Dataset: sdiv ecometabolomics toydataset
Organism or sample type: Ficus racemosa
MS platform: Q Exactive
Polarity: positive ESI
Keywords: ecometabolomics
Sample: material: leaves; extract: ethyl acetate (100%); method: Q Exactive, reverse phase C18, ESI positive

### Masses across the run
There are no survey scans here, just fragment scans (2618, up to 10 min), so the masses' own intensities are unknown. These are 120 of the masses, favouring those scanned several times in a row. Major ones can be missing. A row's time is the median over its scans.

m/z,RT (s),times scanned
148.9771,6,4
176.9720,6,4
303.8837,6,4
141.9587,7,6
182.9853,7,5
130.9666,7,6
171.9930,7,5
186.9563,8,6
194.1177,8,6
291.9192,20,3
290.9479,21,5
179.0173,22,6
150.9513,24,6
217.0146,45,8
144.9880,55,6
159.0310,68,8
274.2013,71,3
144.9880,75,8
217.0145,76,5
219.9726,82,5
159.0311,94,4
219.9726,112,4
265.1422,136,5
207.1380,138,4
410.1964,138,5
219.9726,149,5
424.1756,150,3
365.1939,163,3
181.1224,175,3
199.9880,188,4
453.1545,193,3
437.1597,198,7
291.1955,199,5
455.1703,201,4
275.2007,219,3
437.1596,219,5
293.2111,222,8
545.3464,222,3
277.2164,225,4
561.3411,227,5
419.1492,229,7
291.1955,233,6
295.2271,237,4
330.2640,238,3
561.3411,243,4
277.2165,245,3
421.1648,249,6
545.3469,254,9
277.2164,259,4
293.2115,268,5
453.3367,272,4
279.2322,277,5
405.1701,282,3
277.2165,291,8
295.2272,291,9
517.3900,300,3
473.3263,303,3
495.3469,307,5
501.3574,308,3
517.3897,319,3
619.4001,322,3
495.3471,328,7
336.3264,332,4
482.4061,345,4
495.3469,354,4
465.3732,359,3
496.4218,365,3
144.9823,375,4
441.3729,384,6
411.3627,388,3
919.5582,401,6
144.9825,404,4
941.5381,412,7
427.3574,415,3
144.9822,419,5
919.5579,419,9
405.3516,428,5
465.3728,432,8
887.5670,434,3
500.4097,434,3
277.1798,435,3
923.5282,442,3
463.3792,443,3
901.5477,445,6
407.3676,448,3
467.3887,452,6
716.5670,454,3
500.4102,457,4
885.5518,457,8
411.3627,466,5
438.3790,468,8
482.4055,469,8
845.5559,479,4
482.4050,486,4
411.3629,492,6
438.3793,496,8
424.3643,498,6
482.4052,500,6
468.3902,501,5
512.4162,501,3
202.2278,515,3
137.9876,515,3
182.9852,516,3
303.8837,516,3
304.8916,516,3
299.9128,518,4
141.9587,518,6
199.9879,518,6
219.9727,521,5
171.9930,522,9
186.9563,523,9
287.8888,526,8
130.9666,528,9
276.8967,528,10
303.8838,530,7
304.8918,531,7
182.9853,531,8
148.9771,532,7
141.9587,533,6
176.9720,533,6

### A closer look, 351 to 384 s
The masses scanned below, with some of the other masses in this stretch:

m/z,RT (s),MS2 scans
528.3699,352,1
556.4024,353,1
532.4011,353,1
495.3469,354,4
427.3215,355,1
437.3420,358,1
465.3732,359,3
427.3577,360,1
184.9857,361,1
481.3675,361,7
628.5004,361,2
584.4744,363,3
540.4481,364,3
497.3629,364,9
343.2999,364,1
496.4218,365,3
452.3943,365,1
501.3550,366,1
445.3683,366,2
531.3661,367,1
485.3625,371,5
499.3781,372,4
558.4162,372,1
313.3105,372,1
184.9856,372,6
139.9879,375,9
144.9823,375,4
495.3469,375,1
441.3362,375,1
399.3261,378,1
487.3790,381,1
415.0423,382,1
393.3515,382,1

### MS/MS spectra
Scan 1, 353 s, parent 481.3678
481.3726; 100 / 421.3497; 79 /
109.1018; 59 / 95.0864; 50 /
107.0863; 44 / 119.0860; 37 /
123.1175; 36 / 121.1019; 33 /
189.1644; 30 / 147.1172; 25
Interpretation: Ion formula C32H49O3+; adduct and structure open. (p = 0.99). Class: Prenol lipids.
Annotated peaks:
- 95.0864 = C7H11+
- 107.0863 = C8H11+
- 109.1018 = C8H13+
- 119.0860 = C9H11+
- 123.1175 = C9H15+
- 147.1172 = C11H15+
- 189.1644 = C14H21+
- 421.3497 = C30H45O+ (C2H4O2 lost)
- 481.3726 = C32H49O3+ precursor

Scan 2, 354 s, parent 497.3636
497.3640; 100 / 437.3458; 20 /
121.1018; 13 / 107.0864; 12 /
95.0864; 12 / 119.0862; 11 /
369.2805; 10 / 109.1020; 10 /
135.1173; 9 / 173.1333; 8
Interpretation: Ion formula C32H49O4+; adduct and structure open. (p = 1.00). Class: Prenol lipids.
Annotated peaks:
- 95.0864 = C7H11+
- 107.0864 = C8H11+
- 109.1020 = C8H13+
- 119.0862 = C9H11+
- 135.1173 = C10H15+
- 173.1333 = C13H17+
- 369.2805 = C25H37O2+
- 497.3640 = C32H49O4+ precursor

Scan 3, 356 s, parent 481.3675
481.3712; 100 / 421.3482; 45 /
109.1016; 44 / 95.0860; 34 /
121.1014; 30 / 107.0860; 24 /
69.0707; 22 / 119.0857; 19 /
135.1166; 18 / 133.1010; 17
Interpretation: Level 3: related to the [M+H-H2O]+ ion of methyl betulonate, C=C(C)C1CCC2(C(=O)OC)CCC3(C)C(CCC4C5(C)CCC(=O)C(C)(C)C5CCC43C)C12, with +CH2O (+30.0106 Da). That gives C32H49O3+. Treat the relationship as a lead only.
Annotated peaks:
- 69.0707 = C5H9+
- 95.0860 = C7H11+
- 107.0860 = C8H11+
- 109.1016 = C8H13+
- 119.0857 = C9H11+
- 135.1166 = C10H15+
- 421.3482 = C30H45O+ (C2H4O2 lost)
- 481.3712 = C32H49O3+ precursor

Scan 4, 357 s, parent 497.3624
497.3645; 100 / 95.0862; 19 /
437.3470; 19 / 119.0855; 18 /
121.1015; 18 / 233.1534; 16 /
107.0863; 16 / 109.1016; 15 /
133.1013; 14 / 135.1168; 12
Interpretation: Ion formula C32H49O4+; adduct and structure open. (p = 1.00).
Annotated peaks:
- 95.0862 = C7H11+
- 107.0863 = C8H11+
- 109.1016 = C8H13+
- 119.0855 = C9H11+
- 135.1168 = C10H15+
- 497.3645 = C32H49O4+ precursor

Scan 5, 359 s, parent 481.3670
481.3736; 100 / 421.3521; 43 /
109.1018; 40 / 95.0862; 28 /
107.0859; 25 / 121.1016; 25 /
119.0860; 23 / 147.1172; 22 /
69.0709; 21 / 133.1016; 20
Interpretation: Small ions: 147.1172 C11H15+, 119.0860 C9H11+, 109.1018 C8H13+, 107.0859 C8H11+, 95.0862 C7H11+.

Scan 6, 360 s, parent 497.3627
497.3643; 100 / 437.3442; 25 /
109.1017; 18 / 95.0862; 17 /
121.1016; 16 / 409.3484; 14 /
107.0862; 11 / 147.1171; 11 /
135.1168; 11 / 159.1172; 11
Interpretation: Ion formula C32H49O4+; adduct and structure open. (p = 1.00).
Annotated peaks:
- 95.0862 = C7H11+
- 107.0862 = C8H11+
- 109.1017 = C8H13+
- 135.1168 = C10H15+
- 147.1171 = C11H15+
- 159.1172 = C12H15+
- 409.3484 = C29H45O+ (C3H4O3 lost)
- 437.3442 = C30H45O2+ (C2H4O2 lost)
- 497.3643 = C32H49O4+ precursor

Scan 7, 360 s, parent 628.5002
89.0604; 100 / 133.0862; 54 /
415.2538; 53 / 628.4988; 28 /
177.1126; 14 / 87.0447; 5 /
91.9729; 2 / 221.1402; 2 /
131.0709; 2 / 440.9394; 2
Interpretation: [M+NH4]+ of C32H66O10; a weak lead is CCCCCCCCCCCCCCOCCOCCOCCOCCOCCOCCOCCOCCOCCO or something close to it. (p = 0.65).
Annotated peaks:
- 87.0447 = C4H7O2+
- 89.0604 = C4H9O2+
- 177.1126 = C8H17O4+
- 628.4988 = C32H70NO10+ precursor

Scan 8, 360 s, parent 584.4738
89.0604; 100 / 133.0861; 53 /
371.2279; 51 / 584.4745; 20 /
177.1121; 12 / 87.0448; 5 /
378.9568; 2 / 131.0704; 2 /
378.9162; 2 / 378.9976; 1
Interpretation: [M+NH4]+ of C30H62O9; a weak lead is CCCCCCCCCCCCCCOCCOCCOCCOCCOCCOCCOCCOCCO or something close to it. (p = 0.60). Class: Organooxygen compounds.
Annotated peaks:
- 87.0448 = C4H7O2+
- 89.0604 = C4H9O2+
- 177.1121 = C8H17O4+
- 371.2279 = C16H35O9+
- 584.4745 = C30H66NO9+ precursor

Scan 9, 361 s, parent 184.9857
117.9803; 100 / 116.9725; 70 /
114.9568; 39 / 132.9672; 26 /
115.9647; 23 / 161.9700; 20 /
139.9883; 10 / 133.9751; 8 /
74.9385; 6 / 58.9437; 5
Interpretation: Reads as inorganic or metal-containing ion. (p = 0.80)

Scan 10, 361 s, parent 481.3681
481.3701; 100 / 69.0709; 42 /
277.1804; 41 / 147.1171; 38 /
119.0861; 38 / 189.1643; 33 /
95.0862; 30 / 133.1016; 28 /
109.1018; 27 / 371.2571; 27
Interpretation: Ion formula C32H49O3+; adduct and structure open. May be an in-source fragment. (p = 0.94).
Annotated peaks:
- 69.0709 = C5H9+
- 95.0862 = C7H11+
- 109.1018 = C8H13+
- 119.0861 = C9H11+
- 147.1171 = C11H15+
- 189.1643 = C14H21+
- 277.1804 = C17H25O3+
- 481.3701 = C32H49O3+ precursor

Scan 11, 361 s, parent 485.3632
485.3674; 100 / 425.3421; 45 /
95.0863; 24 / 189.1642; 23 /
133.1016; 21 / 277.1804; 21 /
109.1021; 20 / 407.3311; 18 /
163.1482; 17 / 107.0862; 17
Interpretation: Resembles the [M+H]+ spectrum of 2a-Acetoxy-3,22-stictandione (CC(=O)OC1CC2(C)C(CCC3(C)C2CCC2C4(C)CCC(C)(C)C(=O)C4CCC23C)C(C)(C)C1=O, m/z 499.3782); the precursor differs by -CH2. Likely C31H48O4, observed as [M+H]+. The formula is firmer than the structure.
Annotated peaks:
- 95.0863 = C7H11+
- 107.0862 = C8H11+
- 109.1021 = C8H13+
- 163.1482 = C12H19+
- 189.1642 = C14H21+
- 425.3421 = C29H45O2+ (C2H4O2 lost)
- 485.3674 = C31H49O4+ precursor

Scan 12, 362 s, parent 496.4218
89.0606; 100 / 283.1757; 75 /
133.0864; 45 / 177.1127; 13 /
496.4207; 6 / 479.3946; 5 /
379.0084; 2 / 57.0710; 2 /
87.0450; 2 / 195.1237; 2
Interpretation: C26H58NO7+; most likely C26H54O7 as [M+NH4]+. No structure assigned. (p = 0.92). Class: Organooxygen compounds.
Annotated peaks:
- 283.1757 = C12H27O7+
- 496.4207 = C26H58NO7+ precursor

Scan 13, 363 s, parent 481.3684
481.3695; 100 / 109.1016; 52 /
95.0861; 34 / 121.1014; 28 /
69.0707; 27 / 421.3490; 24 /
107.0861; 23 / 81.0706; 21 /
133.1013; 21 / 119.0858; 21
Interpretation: Level 3: related to the [M+H-H2O]+ ion of methyl betulonate, C=C(C)C1CCC2(C(=O)OC)CCC3(C)C(CCC4C5(C)CCC(=O)C(C)(C)C5CCC43C)C12, with +CH2O (+30.0106 Da). That gives C32H49O3+. Treat the relationship as a lead only.
Annotated peaks:
- 69.0707 = C5H9+
- 81.0706 = C6H9+
- 95.0861 = C7H11+
- 107.0861 = C8H11+
- 109.1016 = C8H13+
- 119.0858 = C9H11+
- 421.3490 = C30H45O+ (C2H4O2 lost)
- 481.3695 = C32H49O3+ precursor

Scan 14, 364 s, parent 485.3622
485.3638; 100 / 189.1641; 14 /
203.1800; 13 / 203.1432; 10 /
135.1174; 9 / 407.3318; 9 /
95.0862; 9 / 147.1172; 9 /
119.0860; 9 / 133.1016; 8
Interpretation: Ion formula C31H49O4+; adduct and structure open. (p = 1.00).
Annotated peaks:
- 95.0862 = C7H11+
- 119.0860 = C9H11+
- 135.1174 = C10H15+
- 147.1172 = C11H15+
- 189.1641 = C14H21+
- 203.1432 = C14H19O+
- 203.1800 = C15H23+
- 407.3318 = C29H43O+ (C2H6O3 lost)
- 485.3638 = C31H49O4+ precursor

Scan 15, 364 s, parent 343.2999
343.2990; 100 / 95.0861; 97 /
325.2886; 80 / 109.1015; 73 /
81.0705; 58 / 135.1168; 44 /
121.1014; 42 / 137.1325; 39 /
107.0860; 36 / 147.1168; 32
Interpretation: Ion formula C24H39O+; adduct and structure open. (p = 1.00). Class: Steroids and steroid derivatives.
Annotated peaks:
- 81.0705 = C6H9+
- 95.0861 = C7H11+
- 107.0860 = C8H11+
- 109.1015 = C8H13+
- 135.1168 = C10H15+
- 137.1325 = C10H17+
- 147.1168 = C11H15+
- 343.2990 = C24H39O+ precursor

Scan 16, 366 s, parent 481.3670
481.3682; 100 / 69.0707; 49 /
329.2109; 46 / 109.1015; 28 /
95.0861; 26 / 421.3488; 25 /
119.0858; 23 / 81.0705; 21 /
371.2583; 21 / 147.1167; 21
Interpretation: Ion formula C32H49O3+; adduct and structure open. This ion alone may not settle the call. (p = 0.92).
Annotated peaks:
- 69.0707 = C5H9+
- 81.0705 = C6H9+
- 95.0861 = C7H11+
- 109.1015 = C8H13+
- 119.0858 = C9H11+
- 147.1167 = C11H15+
- 421.3488 = C30H45O+ (C2H4O2 lost)
- 481.3682 = C32H49O3+ precursor

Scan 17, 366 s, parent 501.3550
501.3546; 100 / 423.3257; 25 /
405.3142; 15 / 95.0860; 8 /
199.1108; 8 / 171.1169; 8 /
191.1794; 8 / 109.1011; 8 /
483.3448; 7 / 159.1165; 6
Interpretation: C29H50NaO5+; most likely C29H50O5 as [M+Na]+. No structure assigned. This ion alone may not settle the call. (p = 0.70).
Annotated peaks:
- 95.0860 = C7H11+
- 109.1011 = C8H13+
- 159.1165 = C12H15+
- 171.1169 = C13H15+
- 191.1794 = C14H23+
- 199.1108 = C12H16NaO+
- 423.3257 = C27H44NaO2+ (C2H6O3 lost)
- 501.3546 = C29H50NaO5+ precursor

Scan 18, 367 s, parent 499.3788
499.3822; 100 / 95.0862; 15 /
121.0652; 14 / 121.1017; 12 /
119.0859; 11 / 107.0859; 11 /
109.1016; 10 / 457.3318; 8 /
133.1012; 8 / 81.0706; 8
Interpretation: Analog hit: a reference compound | CC1(C(=O)O)CCC2(C)CCC3(C)C(=C2C1)CC(=O)C1C2(C)CCC(=O)C(C)(C)C2CCC13C | [M+H]+ | delta +30.0470 | +C2H6. Likely C32H50O4, observed as [M+H]+. The scaffold is a hypothesis.
Annotated peaks:
- 81.0706 = C6H9+
- 95.0862 = C7H11+
- 107.0859 = C8H11+
- 109.1016 = C8H13+
- 119.0859 = C9H11+
- 121.0652 = C8H9O+
- 499.3822 = C32H51O4+ precursor

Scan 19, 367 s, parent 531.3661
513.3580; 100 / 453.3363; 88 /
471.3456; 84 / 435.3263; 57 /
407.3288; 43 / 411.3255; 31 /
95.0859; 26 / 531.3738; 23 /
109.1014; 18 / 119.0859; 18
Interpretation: Neutral losses: H2O to 513.3580, C2H4O2 to 471.3456. Small ions: 119.0859 C9H11+, 109.1014 C8H13+, 95.0859 C7H11+.

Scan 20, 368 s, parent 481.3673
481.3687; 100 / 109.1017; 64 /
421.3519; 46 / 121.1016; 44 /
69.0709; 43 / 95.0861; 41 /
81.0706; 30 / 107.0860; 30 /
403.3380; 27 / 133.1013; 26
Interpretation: Ion formula C32H49O3+; adduct and structure open. (p = 1.00). Class: Prenol lipids.
Annotated peaks:
- 69.0709 = C5H9+
- 81.0706 = C6H9+
- 95.0861 = C7H11+
- 107.0860 = C8H11+
- 109.1017 = C8H13+
- 403.3380 = C30H43+ (C2H6O3 lost)
- 481.3687 = C32H49O3+ precursor

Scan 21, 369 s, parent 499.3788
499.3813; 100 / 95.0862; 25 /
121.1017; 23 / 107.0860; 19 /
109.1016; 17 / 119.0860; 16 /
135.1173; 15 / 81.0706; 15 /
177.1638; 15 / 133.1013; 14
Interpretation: Ion formula C32H51O4+; adduct and structure open. (p = 1.00). Class: Prenol lipids.
Annotated peaks:
- 81.0706 = C6H9+
- 95.0862 = C7H11+
- 107.0860 = C8H11+
- 109.1016 = C8H13+
- 119.0860 = C9H11+
- 135.1173 = C10H15+
- 177.1638 = C13H21+
- 499.3813 = C32H51O4+ precursor

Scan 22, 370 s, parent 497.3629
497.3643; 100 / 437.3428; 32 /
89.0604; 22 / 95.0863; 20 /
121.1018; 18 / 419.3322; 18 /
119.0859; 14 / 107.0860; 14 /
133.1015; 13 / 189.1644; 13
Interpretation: Ion formula C32H49O4+; adduct and structure open. (p = 1.00).
Annotated peaks:
- 95.0863 = C7H11+
- 107.0860 = C8H11+
- 119.0859 = C9H11+
- 189.1644 = C14H21+
- 419.3322 = C30H43O+ (C2H6O3 lost)
- 437.3428 = C30H45O2+ (C2H4O2 lost)
- 497.3643 = C32H49O4+ precursor

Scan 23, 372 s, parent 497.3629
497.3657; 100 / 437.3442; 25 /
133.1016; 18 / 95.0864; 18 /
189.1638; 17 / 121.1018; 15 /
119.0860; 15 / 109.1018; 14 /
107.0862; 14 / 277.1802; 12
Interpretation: Ion formula C32H49O4+; adduct and structure open. (p = 1.00). Class: Prenol lipids.
Annotated peaks:
- 95.0864 = C7H11+
- 107.0862 = C8H11+
- 109.1018 = C8H13+
- 119.0860 = C9H11+
- 189.1638 = C14H21+
- 277.1802 = C17H25O3+
- 437.3442 = C30H45O2+ (C2H4O2 lost)
- 497.3657 = C32H49O4+ precursor

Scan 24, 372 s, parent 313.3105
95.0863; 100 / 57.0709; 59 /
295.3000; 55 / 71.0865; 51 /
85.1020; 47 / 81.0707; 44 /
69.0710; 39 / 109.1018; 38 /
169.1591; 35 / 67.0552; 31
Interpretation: C20H41O2+; most likely C20H40O2 as [M+H]+. No structure assigned. (p = 0.85).
Annotated peaks:
- 57.0709 = C4H9+
- 67.0552 = C5H7+
- 69.0710 = C5H9+
- 71.0865 = C5H11+
- 81.0707 = C6H9+
- 85.1020 = C6H13+
- 95.0863 = C7H11+
- 109.1018 = C8H13+
- 169.1591 = C11H21O+
- 295.3000 = C20H39O+ (H2O lost)
Possible structures for C20H40O2 [M+H]+ (probability):
- eicosanoate, CCCCCCCCCCCCCCCCCCCC(=O)O 11%
- [3-methyl-3-(4,8,12-trimethyltridecyl)oxiran-2-yl]methanol, CC(C)CCCC(C)CCCC(C)CCCC1(C)OC1CO 6%
- 3,7,11,15-tetramethylhexadec-2-ene-1,2-diol, CC(CCCC(C)CCCC(C)CCCC(C)C)=C(O)CO 4%
- 1-hydroxyicosan-3-one, CCCCCCCCCCCCCCCCCC(=O)CCO 3%
- something else 76%

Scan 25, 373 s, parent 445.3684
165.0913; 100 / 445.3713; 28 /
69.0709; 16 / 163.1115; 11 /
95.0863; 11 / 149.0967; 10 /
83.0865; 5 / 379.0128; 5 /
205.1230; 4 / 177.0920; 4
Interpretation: Ion formula C29H49O3+; adduct and structure open. (p = 1.00). Class: Prenol lipids.
Annotated peaks:
- 69.0709 = C5H9+
- 83.0865 = C6H11+
- 95.0863 = C7H11+
- 149.0967 = C10H13O+
- 163.1115 = C11H15O+
- 165.0913 = C10H13O2+
- 205.1230 = C13H17O2+
- 445.3713 = C29H49O3+ precursor

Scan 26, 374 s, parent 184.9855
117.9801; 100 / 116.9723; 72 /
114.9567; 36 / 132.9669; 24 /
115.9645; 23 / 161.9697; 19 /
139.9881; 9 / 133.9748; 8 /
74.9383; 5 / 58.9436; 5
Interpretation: Reads as inorganic or metal-containing ion. (p = 0.80)

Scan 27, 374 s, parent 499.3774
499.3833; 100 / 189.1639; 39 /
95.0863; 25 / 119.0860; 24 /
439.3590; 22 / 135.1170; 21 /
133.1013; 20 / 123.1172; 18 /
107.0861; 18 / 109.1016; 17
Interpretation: Ion formula C32H51O4+; adduct and structure open. (p = 1.00). Class: Prenol lipids.
Annotated peaks:
- 95.0863 = C7H11+
- 107.0861 = C8H11+
- 109.1016 = C8H13+
- 119.0860 = C9H11+
- 123.1172 = C9H15+
- 135.1170 = C10H15+
- 189.1639 = C14H21+
- 439.3590 = C30H47O2+ (C2H4O2 lost)
- 499.3833 = C32H51O4+ precursor

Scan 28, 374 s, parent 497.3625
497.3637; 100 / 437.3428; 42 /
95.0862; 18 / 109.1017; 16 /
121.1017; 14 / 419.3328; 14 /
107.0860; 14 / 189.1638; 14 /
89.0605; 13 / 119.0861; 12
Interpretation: Ion formula C32H49O4+; adduct and structure open. (p = 1.00).
Annotated peaks:
- 95.0862 = C7H11+
- 107.0860 = C8H11+
- 109.1017 = C8H13+
- 119.0861 = C9H11+
- 189.1638 = C14H21+
- 419.3328 = C30H43O+ (C2H6O3 lost)
- 437.3428 = C30H45O2+ (C2H4O2 lost)
- 497.3637 = C32H49O4+ precursor

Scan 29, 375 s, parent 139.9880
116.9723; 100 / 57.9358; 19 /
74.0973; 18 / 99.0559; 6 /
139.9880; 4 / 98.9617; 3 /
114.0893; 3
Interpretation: Reads as inorganic or metal-containing ion. This scan alone may not settle the call. (p = 0.78)

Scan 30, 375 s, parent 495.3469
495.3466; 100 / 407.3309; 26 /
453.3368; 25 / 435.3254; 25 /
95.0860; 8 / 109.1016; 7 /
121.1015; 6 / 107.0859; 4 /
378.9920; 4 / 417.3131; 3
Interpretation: Best ion formula, uncertain: C32H47O4+.

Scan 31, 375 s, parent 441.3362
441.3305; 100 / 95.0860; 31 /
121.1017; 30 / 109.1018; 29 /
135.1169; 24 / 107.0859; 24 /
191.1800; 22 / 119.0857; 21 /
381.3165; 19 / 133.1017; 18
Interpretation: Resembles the [M+H-H2O]+ spectrum of Trametenolic acid (CC(C)=CCCC(C(=O)O)C1CCC2(C)C3=C(CCC12C)C1(C)CCC(O)C(C)(C)C1CC3, m/z 439.3571); the precursor differs by +O -CH2. Ion formula C29H45O3+. Treat the relationship as a lead only.
Annotated peaks:
- 95.0860 = C7H11+
- 107.0859 = C8H11+
- 109.1018 = C8H13+
- 119.0857 = C9H11+
- 135.1169 = C10H15+
- 191.1800 = C14H23+

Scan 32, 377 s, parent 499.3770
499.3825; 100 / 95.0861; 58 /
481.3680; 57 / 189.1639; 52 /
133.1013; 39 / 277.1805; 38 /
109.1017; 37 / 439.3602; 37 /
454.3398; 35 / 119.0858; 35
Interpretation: Ion formula C32H51O4+; adduct and structure open. (p = 1.00). Class: Prenol lipids.
Annotated peaks:
- 95.0861 = C7H11+
- 109.1017 = C8H13+
- 119.0858 = C9H11+
- 189.1639 = C14H21+
- 277.1805 = C17H25O3+
- 439.3602 = C30H47O2+ (C2H4O2 lost)
- 499.3825 = C32H51O4+ precursor

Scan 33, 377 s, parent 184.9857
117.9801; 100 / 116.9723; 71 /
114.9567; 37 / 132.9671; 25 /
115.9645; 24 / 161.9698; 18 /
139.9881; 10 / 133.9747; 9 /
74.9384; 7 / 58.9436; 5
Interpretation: Reads as inorganic or metal-containing ion. (p = 0.80)

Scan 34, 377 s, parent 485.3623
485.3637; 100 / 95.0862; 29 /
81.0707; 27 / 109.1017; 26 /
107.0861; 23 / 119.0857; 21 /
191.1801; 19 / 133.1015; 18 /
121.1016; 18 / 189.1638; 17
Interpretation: Ion formula C31H49O4+; adduct and structure open. (p = 1.00). Class: Prenol lipids.
Annotated peaks:
- 81.0707 = C6H9+
- 95.0862 = C7H11+
- 107.0861 = C8H11+
- 109.1017 = C8H13+
- 119.0857 = C9H11+
- 189.1638 = C14H21+
- 191.1801 = C14H23+
- 485.3637 = C31H49O4+ precursor

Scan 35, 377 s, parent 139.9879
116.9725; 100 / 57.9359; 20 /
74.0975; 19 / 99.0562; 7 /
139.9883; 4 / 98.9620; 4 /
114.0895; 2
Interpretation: Reads as inorganic or metal-containing ion. This scan alone may not settle the call. (p = 0.78)

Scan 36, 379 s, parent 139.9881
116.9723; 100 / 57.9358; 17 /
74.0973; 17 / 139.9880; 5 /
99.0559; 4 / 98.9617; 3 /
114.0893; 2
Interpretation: Reads as inorganic or metal-containing ion. This scan alone may not settle the call. (p = 0.78)

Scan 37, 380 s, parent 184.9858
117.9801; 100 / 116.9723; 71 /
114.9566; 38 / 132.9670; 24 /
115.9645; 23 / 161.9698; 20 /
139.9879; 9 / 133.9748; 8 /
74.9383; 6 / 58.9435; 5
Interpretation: Reads as inorganic or metal-containing ion. (p = 0.80)

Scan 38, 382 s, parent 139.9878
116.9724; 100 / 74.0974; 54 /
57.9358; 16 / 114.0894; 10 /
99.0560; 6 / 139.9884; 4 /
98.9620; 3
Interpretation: Reads as inorganic or metal-containing ion. This scan alone may not settle the call. (p = 0.78)

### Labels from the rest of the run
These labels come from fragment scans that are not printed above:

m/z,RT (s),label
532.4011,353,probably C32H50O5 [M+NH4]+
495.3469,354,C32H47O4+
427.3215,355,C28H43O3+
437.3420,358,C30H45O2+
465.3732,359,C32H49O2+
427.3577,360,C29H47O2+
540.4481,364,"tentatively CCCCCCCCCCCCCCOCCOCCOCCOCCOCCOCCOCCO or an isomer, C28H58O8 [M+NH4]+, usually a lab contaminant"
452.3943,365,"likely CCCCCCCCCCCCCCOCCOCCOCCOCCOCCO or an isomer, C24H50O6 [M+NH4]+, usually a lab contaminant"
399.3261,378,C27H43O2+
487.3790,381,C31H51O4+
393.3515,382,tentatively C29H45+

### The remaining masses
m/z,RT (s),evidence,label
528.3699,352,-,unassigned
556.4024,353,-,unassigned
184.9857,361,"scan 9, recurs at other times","probably an inorganic or metal-containing ion (perhaps background, or a peak's tail)"
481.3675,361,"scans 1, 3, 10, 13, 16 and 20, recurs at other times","C32H49O3+ (perhaps background, or a peak's tail)"
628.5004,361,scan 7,"tentatively CCCCCCCCCCCCCCOCCOCCOCCOCCOCCOCCOCCOCCOCCO or an isomer, C32H66O10 [M+NH4]+, usually a lab contaminant"
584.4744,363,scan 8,"tentatively CCCCCCCCCCCCCCOCCOCCOCCOCCOCCOCCOCCOCCO or an isomer, C30H62O9 [M+NH4]+, usually a lab contaminant"
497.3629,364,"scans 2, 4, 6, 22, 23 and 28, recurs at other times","C32H49O4+ (perhaps background, or a peak's tail)"
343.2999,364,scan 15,C24H39O+
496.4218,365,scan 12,"probably C26H54O7 [M+NH4]+, in a PEG-type series, so probably a contaminant"
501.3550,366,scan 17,probably C29H50O5 [M+Na]+
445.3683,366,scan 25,C29H49O3+
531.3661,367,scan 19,unassigned
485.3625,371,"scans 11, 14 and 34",probably C31H48O4 [M+H]+
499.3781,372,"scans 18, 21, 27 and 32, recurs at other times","probably C32H50O4 [M+H]+ (perhaps background, or a peak's tail)"
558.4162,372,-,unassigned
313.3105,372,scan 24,probably C20H40O2 [M+H]+
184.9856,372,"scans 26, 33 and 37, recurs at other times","probably an inorganic or metal-containing ion (perhaps background, or a peak's tail)"
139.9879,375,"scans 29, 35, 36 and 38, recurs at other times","probably an inorganic or metal-containing ion (perhaps background, or a peak's tail)"
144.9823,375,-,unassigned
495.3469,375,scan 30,tentatively C32H47O4+
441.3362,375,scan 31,C29H45O3+
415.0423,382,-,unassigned